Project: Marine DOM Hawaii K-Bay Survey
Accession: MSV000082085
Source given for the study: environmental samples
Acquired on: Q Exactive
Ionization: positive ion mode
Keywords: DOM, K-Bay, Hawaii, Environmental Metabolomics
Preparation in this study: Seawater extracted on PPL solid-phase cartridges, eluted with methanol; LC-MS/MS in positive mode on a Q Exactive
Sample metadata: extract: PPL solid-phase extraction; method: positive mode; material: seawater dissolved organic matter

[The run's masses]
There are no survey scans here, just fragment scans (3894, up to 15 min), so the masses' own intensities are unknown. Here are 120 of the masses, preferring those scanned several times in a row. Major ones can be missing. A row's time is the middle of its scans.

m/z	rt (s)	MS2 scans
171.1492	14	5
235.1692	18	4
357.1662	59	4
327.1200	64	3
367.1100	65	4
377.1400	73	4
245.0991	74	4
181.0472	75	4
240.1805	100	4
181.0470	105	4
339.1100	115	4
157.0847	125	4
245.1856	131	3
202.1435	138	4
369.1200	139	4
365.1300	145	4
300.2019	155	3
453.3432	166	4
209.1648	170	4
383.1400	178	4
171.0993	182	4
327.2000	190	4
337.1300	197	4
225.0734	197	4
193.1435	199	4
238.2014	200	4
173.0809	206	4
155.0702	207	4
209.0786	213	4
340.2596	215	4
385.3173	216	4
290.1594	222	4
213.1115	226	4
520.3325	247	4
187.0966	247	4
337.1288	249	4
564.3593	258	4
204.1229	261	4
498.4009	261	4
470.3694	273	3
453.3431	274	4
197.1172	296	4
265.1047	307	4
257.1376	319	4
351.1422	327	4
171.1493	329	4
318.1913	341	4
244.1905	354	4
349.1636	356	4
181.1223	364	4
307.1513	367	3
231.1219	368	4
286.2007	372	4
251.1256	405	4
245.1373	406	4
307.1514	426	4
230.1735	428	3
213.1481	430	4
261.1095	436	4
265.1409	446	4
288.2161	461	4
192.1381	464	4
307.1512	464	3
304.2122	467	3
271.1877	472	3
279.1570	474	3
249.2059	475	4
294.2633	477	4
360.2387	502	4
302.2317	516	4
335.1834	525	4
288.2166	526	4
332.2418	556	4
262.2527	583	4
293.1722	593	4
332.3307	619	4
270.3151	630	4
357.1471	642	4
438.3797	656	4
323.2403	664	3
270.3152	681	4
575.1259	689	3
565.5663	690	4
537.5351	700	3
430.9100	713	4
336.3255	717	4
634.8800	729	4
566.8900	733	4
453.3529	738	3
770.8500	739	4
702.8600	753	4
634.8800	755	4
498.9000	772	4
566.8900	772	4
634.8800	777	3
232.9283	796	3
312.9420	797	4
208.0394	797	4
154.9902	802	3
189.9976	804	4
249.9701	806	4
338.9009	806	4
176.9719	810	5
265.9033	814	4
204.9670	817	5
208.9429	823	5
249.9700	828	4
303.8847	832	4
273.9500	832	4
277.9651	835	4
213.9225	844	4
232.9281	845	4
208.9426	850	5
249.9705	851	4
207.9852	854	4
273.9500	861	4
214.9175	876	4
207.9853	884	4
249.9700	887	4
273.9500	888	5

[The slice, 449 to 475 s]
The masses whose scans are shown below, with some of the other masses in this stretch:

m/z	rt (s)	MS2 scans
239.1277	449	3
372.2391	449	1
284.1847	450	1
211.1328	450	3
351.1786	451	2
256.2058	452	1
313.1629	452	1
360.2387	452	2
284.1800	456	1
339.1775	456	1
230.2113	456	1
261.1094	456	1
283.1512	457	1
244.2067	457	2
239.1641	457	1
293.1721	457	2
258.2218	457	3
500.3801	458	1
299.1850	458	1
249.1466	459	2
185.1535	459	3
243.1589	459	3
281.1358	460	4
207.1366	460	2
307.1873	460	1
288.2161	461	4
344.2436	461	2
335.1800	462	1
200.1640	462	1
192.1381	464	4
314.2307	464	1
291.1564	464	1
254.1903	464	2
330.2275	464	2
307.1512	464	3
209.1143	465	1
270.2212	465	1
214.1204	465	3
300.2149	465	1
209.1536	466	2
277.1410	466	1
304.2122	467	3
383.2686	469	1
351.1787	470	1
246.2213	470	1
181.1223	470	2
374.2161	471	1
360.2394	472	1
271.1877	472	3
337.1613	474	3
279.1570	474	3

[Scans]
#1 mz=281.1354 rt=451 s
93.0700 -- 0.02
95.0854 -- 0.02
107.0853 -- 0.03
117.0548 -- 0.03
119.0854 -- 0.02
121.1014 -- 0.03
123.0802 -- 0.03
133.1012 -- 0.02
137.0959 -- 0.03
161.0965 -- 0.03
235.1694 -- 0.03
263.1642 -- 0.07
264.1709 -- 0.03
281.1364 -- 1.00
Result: Ion formula probably C13H22NaO5+. Another ion of the same compound would help confirm this. Confidence 0.87.
Fragment ions: m/z 281.1364 C13H22NaO5+ precursor; m/z 161.0965 C11H13O+; m/z 137.0959 C9H13O+; m/z 133.1012 C10H13+; m/z 123.0802 C8H11O+; m/z 121.1014 C9H13+; m/z 119.0854 C9H11+; m/z 117.0548 C5H9O3+; m/z 107.0853 C8H11+; m/z 95.0854 C7H11+; m/z 93.0700 C7H9+

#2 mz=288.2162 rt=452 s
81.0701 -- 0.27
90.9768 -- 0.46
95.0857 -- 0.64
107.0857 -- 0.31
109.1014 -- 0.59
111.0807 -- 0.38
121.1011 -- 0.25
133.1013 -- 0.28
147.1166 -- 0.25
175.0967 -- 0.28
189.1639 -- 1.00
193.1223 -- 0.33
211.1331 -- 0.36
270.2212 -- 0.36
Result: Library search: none. Candidate ion formulas, none certain: C15H30NO4+, score 0.39. Fragments with one fitting formula: 111.0807 C7H11O+, 109.1014 C8H13+, 95.0857 C7H11+, 81.0701 C6H9+.

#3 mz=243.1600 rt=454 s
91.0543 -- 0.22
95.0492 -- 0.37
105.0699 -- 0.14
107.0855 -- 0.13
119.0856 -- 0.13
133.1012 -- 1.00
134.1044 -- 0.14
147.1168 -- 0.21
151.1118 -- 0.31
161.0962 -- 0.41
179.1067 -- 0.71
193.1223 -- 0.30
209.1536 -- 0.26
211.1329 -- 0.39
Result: Likely formula C13H22O4 ([M+H]+, ion C13H23O4+). Confidence 0.88.
Fragment ions: m/z 211.1329 C12H19O3+; m/z 193.1223 C12H17O2+; m/z 179.1067 C11H15O2+; m/z 161.0962 C11H13O+; m/z 151.1118 C10H15O+; m/z 147.1168 C11H15+; m/z 133.1012 C10H13+; m/z 119.0856 C9H11+; m/z 107.0855 C8H11+; m/z 105.0699 C8H9+; m/z 95.0492 C6H7O+; m/z 91.0543 C7H7+
Possible structures for C13H22O4 [M+H]+ (probability): 0.20 dimethyl undec-3-enedioate, COC(=O)CC=CCCCCCCC(=O)OC; 0.03 dimethyl 5-methylidenedecanedioate, C=C(CCCCC(=O)OC)CCCC(=O)OC; 0.77 not listed

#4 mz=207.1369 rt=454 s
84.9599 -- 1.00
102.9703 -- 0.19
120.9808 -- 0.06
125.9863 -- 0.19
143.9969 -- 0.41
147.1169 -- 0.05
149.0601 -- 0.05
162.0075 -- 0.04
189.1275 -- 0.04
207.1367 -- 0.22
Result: Ion formula probably C11H20NaO2+. Another ion of the same compound would help confirm this. Much of the strong signal is not assigned to this ion.

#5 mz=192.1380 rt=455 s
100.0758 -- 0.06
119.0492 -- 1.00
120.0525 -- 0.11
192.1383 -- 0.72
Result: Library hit: DEET; C12H17NO; [M+H]+; CCN(CC)C(=O)c1cccc(C)c1. A positional isomer or stereoisomer could give the same spectrum.
Fragment ions: m/z 192.1383 C12H18NO+ precursor; m/z 119.0492 C8H7O+; m/z 100.0758 C5H10NO+

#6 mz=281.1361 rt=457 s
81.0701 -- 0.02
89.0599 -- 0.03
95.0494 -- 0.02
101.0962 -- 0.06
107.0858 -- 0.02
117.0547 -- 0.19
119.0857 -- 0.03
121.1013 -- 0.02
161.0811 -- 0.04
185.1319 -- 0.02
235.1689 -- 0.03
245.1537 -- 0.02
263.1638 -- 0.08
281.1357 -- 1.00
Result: Ion formula probably C13H22NaO5+. Another ion of the same compound would help confirm this. Confidence 0.86.
Fragment ions: m/z 281.1357 C13H22NaO5+ precursor; m/z 161.0811 C7H13O4+; m/z 121.1013 C9H13+; m/z 119.0857 C9H11+; m/z 117.0547 C5H9O3+; m/z 107.0858 C8H11+; m/z 101.0962 C6H13O+; m/z 95.0494 C6H7O+; m/z 89.0599 C4H9O2+; m/z 81.0701 C6H9+

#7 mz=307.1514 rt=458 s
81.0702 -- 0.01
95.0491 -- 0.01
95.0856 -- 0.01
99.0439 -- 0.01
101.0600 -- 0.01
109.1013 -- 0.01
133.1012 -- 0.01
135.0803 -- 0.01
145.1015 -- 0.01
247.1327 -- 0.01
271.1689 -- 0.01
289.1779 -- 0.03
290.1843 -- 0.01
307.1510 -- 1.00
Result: Ion formula probably C15H24NaO5+. Confidence 0.67.
Fragment ions: m/z 307.1510 C15H24NaO5+ precursor; m/z 247.1327 C15H19O3+; m/z 145.1015 C11H13+; m/z 135.0803 C9H11O+; m/z 133.1012 C10H13+; m/z 109.1013 C8H13+; m/z 101.0600 C5H9O2+; m/z 99.0439 C5H7O2+; m/z 95.0856 C7H11+; m/z 95.0491 C6H7O+; m/z 81.0702 C6H9+
Possible structures for C15H24O5 [M+Na]+ (probability): 0.18 CC1CCC2C(C)(CO)OC3OC4(C)CCC1C32OO4; 0.06 Dihydroartemisinin, CC1CCC2C(C)C(O)OC3OC4(C)CCC1C32OO4; 0.76 not listed

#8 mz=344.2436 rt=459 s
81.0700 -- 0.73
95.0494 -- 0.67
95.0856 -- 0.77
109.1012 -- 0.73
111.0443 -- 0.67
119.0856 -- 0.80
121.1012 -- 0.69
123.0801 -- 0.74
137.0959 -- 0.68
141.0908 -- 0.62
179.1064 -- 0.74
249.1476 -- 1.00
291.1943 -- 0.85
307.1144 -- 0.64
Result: Ion formula probably C18H34NO5+. Confidence 0.85.
Fragment ions: m/z 291.1943 C18H27O3+; m/z 249.1476 C15H21O3+; m/z 179.1064 C11H15O2+; m/z 141.0908 C8H13O2+; m/z 137.0959 C9H13O+; m/z 123.0801 C8H11O+; m/z 121.1012 C9H13+; m/z 119.0856 C9H11+; m/z 111.0443 C6H7O2+; m/z 109.1012 C8H13+; m/z 95.0856 C7H11+; m/z 95.0494 C6H7O+; m/z 81.0700 C6H9+

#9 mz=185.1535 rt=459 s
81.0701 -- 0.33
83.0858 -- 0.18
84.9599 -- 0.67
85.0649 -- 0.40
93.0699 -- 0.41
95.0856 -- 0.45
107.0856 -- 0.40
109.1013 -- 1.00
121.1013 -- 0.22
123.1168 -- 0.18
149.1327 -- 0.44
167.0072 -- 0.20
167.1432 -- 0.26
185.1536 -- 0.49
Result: Likely formula C11H20O2 ([M+H]+, ion C11H21O2+). Confidence 0.89.
Fragment ions: m/z 185.1536 C11H21O2+ precursor; m/z 167.1432 C11H19O+; m/z 149.1327 C11H17+; m/z 123.1168 C9H15+; m/z 121.1013 C9H13+; m/z 109.1013 C8H13+; m/z 107.0856 C8H11+; m/z 95.0856 C7H11+; m/z 93.0699 C7H9+; m/z 85.0649 C5H9O+; m/z 83.0858 C6H11+; m/z 81.0701 C6H9+

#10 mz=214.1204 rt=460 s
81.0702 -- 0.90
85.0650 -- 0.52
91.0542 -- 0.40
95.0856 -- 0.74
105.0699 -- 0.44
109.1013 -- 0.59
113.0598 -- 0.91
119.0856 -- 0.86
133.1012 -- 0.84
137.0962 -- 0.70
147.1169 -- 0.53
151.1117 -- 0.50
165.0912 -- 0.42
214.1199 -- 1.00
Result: Appears at about the same time as scan 5, and together they fit one molecule, C12H17NO, as [M+H]+ there and [M+Na]+ here. The ion is then C12H17NNaO+.
Fragment ions: m/z 214.1199 C12H17NNaO+ precursor; m/z 151.1117 C10H15O+; m/z 147.1169 C11H15+; m/z 137.0962 C9H13O+; m/z 133.1012 C10H13+; m/z 119.0856 C9H11+; m/z 109.1013 C8H13+; m/z 105.0699 C8H9+; m/z 95.0856 C7H11+; m/z 91.0542 C7H7+; m/z 85.0650 C5H9O+; m/z 81.0702 C6H9+

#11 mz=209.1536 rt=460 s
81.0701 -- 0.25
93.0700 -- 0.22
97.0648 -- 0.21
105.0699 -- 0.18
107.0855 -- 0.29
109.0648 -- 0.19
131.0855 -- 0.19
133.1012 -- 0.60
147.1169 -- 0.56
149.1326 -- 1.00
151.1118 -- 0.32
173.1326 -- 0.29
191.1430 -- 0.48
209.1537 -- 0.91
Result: Composition C13H21O2+; not identified further. Confidence 1.00.
Fragment ions: m/z 209.1537 C13H21O2+ precursor; m/z 191.1430 C13H19O+; m/z 173.1326 C13H17+; m/z 151.1118 C10H15O+; m/z 149.1326 C11H17+; m/z 147.1169 C11H15+; m/z 133.1012 C10H13+; m/z 131.0855 C10H11+; m/z 109.0648 C7H9O+; m/z 107.0855 C8H11+; m/z 105.0699 C8H9+; m/z 97.0648 C6H9O+; m/z 93.0700 C7H9+; m/z 81.0701 C6H9+

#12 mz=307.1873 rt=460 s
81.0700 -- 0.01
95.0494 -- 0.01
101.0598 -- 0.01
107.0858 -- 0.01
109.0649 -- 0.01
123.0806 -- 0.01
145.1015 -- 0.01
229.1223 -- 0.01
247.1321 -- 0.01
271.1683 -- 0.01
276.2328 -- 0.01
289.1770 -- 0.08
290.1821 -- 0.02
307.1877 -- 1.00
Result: Ion formula probably C16H28NaO4+. Confidence 0.63.
Fragment ions: m/z 307.1877 C16H28NaO4+ precursor; m/z 289.1770 C16H26NaO3+; m/z 247.1321 C13H20NaO3+; m/z 145.1015 C11H13+; m/z 123.0806 C8H11O+; m/z 109.0649 C7H9O+; m/z 107.0858 C8H11+; m/z 101.0598 C5H9O2+; m/z 95.0494 C6H7O+; m/z 81.0700 C6H9+

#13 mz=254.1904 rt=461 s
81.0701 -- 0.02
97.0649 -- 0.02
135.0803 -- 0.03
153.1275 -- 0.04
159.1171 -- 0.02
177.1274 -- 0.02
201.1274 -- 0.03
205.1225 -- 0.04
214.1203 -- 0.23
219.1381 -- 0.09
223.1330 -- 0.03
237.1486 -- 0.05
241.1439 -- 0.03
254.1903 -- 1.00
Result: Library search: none. No confident formula. Fragments with one fitting formula: 159.1171 C12H15+, 81.0701 C6H9+.

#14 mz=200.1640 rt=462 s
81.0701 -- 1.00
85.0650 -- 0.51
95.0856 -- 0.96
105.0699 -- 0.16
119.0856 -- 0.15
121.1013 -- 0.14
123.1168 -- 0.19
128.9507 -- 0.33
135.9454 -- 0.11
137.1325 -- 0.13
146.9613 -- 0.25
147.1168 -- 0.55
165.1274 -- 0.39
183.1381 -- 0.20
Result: Composition C11H22NO2+; not identified further. Confidence 0.96.
Fragment ions: m/z 183.1381 C11H19O2+; m/z 165.1274 C11H17O+; m/z 147.1168 C11H15+; m/z 137.1325 C10H17+; m/z 123.1168 C9H15+; m/z 121.1013 C9H13+; m/z 119.0856 C9H11+; m/z 105.0699 C8H9+; m/z 95.0856 C7H11+; m/z 85.0650 C5H9O+; m/z 81.0701 C6H9+

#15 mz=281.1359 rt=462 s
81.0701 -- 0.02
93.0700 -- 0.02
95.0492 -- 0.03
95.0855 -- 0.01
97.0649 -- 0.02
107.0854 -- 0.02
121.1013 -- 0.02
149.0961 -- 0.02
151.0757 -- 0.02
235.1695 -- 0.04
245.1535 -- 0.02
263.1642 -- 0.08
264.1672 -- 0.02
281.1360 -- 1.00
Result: Ion formula probably C13H22NaO5+. Another ion of the same compound would help confirm this. Confidence 0.63.
Fragment ions: m/z 281.1360 C13H22NaO5+ precursor; m/z 151.0757 C9H11O2+; m/z 149.0961 C10H13O+; m/z 121.1013 C9H13+; m/z 107.0854 C8H11+; m/z 97.0649 C6H9O+; m/z 95.0855 C7H11+; m/z 95.0492 C6H7O+; m/z 93.0700 C7H9+; m/z 81.0701 C6H9+

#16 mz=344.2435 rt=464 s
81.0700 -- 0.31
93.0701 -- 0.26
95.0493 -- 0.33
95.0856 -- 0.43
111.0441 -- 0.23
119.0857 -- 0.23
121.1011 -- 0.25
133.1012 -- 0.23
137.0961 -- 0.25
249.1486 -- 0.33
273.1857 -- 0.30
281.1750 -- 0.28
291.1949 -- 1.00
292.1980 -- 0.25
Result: Ion formula probably C18H34NO5+. Confidence 0.76.
Fragment ions: m/z 291.1949 C18H27O3+; m/z 281.1750 C16H25O4+; m/z 273.1857 C18H25O2+; m/z 249.1486 C15H21O3+; m/z 137.0961 C9H13O+; m/z 133.1012 C10H13+; m/z 121.1011 C9H13+; m/z 119.0857 C9H11+; m/z 111.0441 C6H7O2+; m/z 95.0856 C7H11+; m/z 95.0493 C6H7O+; m/z 93.0701 C7H9+; m/z 81.0700 C6H9+

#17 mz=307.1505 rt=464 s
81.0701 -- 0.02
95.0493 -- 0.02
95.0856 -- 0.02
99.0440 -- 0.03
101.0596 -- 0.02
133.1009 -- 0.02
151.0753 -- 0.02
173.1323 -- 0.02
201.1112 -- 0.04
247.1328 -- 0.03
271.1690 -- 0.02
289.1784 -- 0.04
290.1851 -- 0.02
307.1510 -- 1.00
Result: Likely formula C15H24O5 ([M+Na]+, ion C15H24NaO5+). This scan alone may not settle the call. Confidence 0.87.
Fragment ions: m/z 307.1510 C15H24NaO5+ precursor; m/z 247.1328 C15H19O3+; m/z 201.1112 C10H17O4+; m/z 173.1323 C13H17+; m/z 151.0753 C9H11O2+; m/z 133.1009 C10H13+; m/z 101.0596 C5H9O2+; m/z 99.0440 C5H7O2+; m/z 95.0856 C7H11+; m/z 95.0493 C6H7O+; m/z 81.0701 C6H9+

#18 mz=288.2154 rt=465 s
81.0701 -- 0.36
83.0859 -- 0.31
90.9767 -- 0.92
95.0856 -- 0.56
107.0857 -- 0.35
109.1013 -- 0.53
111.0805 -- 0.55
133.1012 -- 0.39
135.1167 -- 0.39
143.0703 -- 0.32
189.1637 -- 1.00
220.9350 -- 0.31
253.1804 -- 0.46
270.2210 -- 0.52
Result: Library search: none. No confident formula. Fragments with one fitting formula: 109.1013 C8H13+, 95.0856 C7H11+, 83.0859 C6H11+, 81.0701 C6H9+.

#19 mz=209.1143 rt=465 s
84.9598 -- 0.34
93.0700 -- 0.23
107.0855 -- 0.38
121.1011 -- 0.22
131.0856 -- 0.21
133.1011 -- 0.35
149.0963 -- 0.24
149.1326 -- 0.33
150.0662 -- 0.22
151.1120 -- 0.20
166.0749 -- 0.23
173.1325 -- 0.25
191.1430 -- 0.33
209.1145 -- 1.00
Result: Ion formula probably C10H18NaO3+. Confidence 0.87.
Fragment ions: m/z 209.1145 C10H18NaO3+ precursor; m/z 151.1120 C10H15O+; m/z 149.0963 C10H13O+; m/z 133.1011 C10H13+; m/z 131.0856 C10H11+; m/z 121.1011 C9H13+; m/z 107.0855 C8H11+; m/z 93.0700 C7H9+

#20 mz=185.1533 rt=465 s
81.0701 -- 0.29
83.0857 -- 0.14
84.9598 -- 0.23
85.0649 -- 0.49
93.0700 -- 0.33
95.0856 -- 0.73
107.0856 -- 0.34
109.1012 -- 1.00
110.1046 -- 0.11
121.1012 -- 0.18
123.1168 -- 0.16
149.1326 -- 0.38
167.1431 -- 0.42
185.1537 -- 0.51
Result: Likely formula C11H20O2 ([M+H]+, ion C11H21O2+). Confidence 0.89.
Fragment ions: m/z 185.1537 C11H21O2+ precursor; m/z 167.1431 C11H19O+; m/z 149.1326 C11H17+; m/z 123.1168 C9H15+; m/z 121.1012 C9H13+; m/z 109.1012 C8H13+; m/z 107.0856 C8H11+; m/z 95.0856 C7H11+; m/z 93.0700 C7H9+; m/z 85.0649 C5H9O+; m/z 83.0857 C6H11+; m/z 81.0701 C6H9+

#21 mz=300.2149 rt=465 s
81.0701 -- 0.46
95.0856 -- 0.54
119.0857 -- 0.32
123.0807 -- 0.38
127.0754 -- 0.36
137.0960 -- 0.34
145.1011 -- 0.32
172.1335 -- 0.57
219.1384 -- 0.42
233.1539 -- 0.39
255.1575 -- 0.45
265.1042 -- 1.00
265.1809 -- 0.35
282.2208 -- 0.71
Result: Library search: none. No confident formula. Neutral losses: C2H7N to 255.1575. Fragments with one fitting formula: 95.0856 C7H11+, 81.0701 C6H9+.

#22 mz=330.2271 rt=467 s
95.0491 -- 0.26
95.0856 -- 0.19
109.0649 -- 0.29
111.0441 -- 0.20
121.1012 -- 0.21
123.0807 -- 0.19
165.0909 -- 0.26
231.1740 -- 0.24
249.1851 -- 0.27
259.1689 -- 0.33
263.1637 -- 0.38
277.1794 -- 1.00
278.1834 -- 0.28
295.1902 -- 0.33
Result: Ion formula probably C17H32NO5+. Confidence 0.84.
Fragment ions: m/z 295.1902 C17H27O4+; m/z 277.1794 C17H25O3+; m/z 263.1637 C16H23O3+; m/z 259.1689 C17H23O2+; m/z 249.1851 C16H25O2+; m/z 231.1740 C16H23O+; m/z 165.0909 C10H13O2+; m/z 123.0807 C8H11O+; m/z 121.1012 C9H13+; m/z 111.0441 C6H7O2+; m/z 109.0649 C7H9O+; m/z 95.0856 C7H11+; m/z 95.0491 C6H7O+

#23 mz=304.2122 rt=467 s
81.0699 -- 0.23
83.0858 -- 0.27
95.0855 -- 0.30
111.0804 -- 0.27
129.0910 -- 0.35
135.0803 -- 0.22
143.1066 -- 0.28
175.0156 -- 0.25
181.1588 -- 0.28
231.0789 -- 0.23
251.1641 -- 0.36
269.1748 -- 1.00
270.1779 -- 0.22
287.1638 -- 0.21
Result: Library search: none. Candidate ion formulas, none certain: C15H30NO5+, score 0.40. Neutral losses: H2O + NH3 to 269.1748. Fragments with one fitting formula: 95.0855 C7H11+, 83.0858 C6H11+, 81.0699 C6H9+.

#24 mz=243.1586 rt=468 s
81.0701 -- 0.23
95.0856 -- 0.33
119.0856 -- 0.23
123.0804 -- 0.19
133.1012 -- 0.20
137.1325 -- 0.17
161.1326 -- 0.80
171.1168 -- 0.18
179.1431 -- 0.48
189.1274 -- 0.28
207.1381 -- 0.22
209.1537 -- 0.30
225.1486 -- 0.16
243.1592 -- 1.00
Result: Composition C13H23O4+; not identified further. Confidence 1.00.
Fragment ions: m/z 243.1592 C13H23O4+ precursor; m/z 225.1486 C13H21O3+; m/z 207.1381 C13H19O2+; m/z 189.1274 C13H17O+; m/z 179.1431 C12H19O+; m/z 171.1168 C13H15+; m/z 161.1326 C12H17+; m/z 137.1325 C10H17+; m/z 133.1012 C10H13+; m/z 123.0804 C8H11O+; m/z 119.0856 C9H11+; m/z 95.0856 C7H11+; m/z 81.0701 C6H9+

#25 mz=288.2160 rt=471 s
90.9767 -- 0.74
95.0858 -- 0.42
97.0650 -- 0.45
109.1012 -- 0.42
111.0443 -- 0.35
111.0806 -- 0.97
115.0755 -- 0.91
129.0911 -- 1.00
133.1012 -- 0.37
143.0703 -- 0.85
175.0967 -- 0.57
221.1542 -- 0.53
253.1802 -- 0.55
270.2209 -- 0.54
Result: Ion formula probably C15H30NO4+. Confidence 0.59.
Fragment ions: m/z 253.1802 C15H25O3+; m/z 221.1542 C14H21O2+; m/z 175.0967 C8H15O4+; m/z 143.0703 C7H11O3+; m/z 133.1012 C10H13+; m/z 129.0911 C7H13O2+; m/z 115.0755 C6H11O2+; m/z 111.0806 C7H11O+; m/z 111.0443 C6H7O2+; m/z 109.1012 C8H13+; m/z 97.0650 C6H9O+; m/z 95.0858 C7H11+

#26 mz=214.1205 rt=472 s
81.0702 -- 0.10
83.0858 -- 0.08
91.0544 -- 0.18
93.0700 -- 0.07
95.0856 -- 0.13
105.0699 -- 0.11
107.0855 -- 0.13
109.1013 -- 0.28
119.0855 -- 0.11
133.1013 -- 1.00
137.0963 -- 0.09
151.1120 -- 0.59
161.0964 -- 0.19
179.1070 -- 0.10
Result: This mass peaks at the same time as that of scan 5, and together they fit one molecule, C12H17NO, as [M+H]+ there and [M+Na]+ here. So this ion is probably C12H17NNaO+.
Fragment ions: m/z 161.0964 C11H13O+; m/z 151.1120 C10H15O+; m/z 137.0963 C9H13O+; m/z 133.1013 C10H13+; m/z 119.0855 C9H11+; m/z 109.1013 C8H13+; m/z 107.0855 C8H11+; m/z 105.0699 C8H9+; m/z 95.0856 C7H11+; m/z 93.0700 C7H9+; m/z 91.0544 C7H7+; m/z 83.0858 C6H11+; m/z 81.0702 C6H9+

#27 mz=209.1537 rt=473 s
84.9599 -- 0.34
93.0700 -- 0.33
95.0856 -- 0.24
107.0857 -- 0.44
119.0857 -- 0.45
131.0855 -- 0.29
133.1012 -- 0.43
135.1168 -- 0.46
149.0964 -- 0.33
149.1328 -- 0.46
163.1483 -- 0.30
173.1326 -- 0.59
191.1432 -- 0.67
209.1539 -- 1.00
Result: Composition C13H21O2+; not identified further. Confidence 1.00.
Fragment ions: m/z 209.1539 C13H21O2+ precursor; m/z 191.1432 C13H19O+; m/z 173.1326 C13H17+; m/z 163.1483 C12H19+; m/z 149.1328 C11H17+; m/z 149.0964 C10H13O+; m/z 135.1168 C10H15+; m/z 133.1012 C10H13+; m/z 131.0855 C10H11+; m/z 119.0857 C9H11+; m/z 107.0857 C8H11+; m/z 95.0856 C7H11+; m/z 93.0700 C7H9+

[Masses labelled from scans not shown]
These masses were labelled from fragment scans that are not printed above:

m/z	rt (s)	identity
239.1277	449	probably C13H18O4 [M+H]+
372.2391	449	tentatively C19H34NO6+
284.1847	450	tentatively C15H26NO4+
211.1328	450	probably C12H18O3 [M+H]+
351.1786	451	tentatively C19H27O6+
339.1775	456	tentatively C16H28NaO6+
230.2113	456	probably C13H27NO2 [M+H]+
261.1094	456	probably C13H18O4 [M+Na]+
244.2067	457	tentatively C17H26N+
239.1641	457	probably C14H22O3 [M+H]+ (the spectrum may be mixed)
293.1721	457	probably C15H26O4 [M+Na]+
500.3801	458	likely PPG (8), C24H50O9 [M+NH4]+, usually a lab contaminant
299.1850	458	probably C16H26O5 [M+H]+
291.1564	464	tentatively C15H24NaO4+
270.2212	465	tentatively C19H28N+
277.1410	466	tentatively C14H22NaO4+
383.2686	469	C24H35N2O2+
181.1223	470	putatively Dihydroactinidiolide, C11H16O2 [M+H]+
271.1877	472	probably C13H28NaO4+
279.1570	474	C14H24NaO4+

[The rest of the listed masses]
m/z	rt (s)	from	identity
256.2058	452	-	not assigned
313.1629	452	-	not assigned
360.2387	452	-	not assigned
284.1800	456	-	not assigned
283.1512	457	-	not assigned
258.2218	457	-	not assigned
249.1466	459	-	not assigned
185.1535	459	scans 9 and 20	probably C11H20O2 [M+H]+
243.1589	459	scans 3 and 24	probably C13H22O4 [M+H]+
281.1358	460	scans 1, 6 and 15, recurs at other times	tentatively C13H22NaO5+ (perhaps background, or a peak's tail)
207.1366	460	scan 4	tentatively C11H20NaO2+ (the spectrum may be mixed)
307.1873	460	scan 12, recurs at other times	tentatively C16H28NaO4+ (perhaps background, or a peak's tail)
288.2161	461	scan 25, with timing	probably [M+NH4]+ of the molecule that gives 293.1721 (C15H26O4)
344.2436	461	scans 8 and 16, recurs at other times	tentatively C18H34NO5+ (perhaps background, or a peak's tail)
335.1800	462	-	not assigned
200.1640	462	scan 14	C11H22NO2+
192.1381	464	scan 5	putatively DEET, C12H17NO [M+H]+
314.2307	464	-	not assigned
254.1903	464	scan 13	not assigned
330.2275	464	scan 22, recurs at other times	tentatively C17H32NO5+ (perhaps background, or a peak's tail)
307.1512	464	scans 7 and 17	probably C15H24O5 [M+Na]+
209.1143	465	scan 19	tentatively C10H18NaO3+
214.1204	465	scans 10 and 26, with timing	probably [M+Na]+ of the molecule that gives 192.1381 (putatively DEET)
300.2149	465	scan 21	not assigned
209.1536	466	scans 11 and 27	C13H21O2+
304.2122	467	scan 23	not assigned
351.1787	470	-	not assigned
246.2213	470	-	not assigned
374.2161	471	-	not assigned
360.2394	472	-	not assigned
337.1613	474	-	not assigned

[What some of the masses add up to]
- At 457 s, 2 masses probably come from one molecule, C15H26O4: 293.1721 [M+Na]+ and 288.2161 [M+NH4]+.
- At 464 s, 2 masses probably come from one molecule, putatively DEET (C12H17NO): 192.1381 [M+H]+ and 214.1204 [M+Na]+.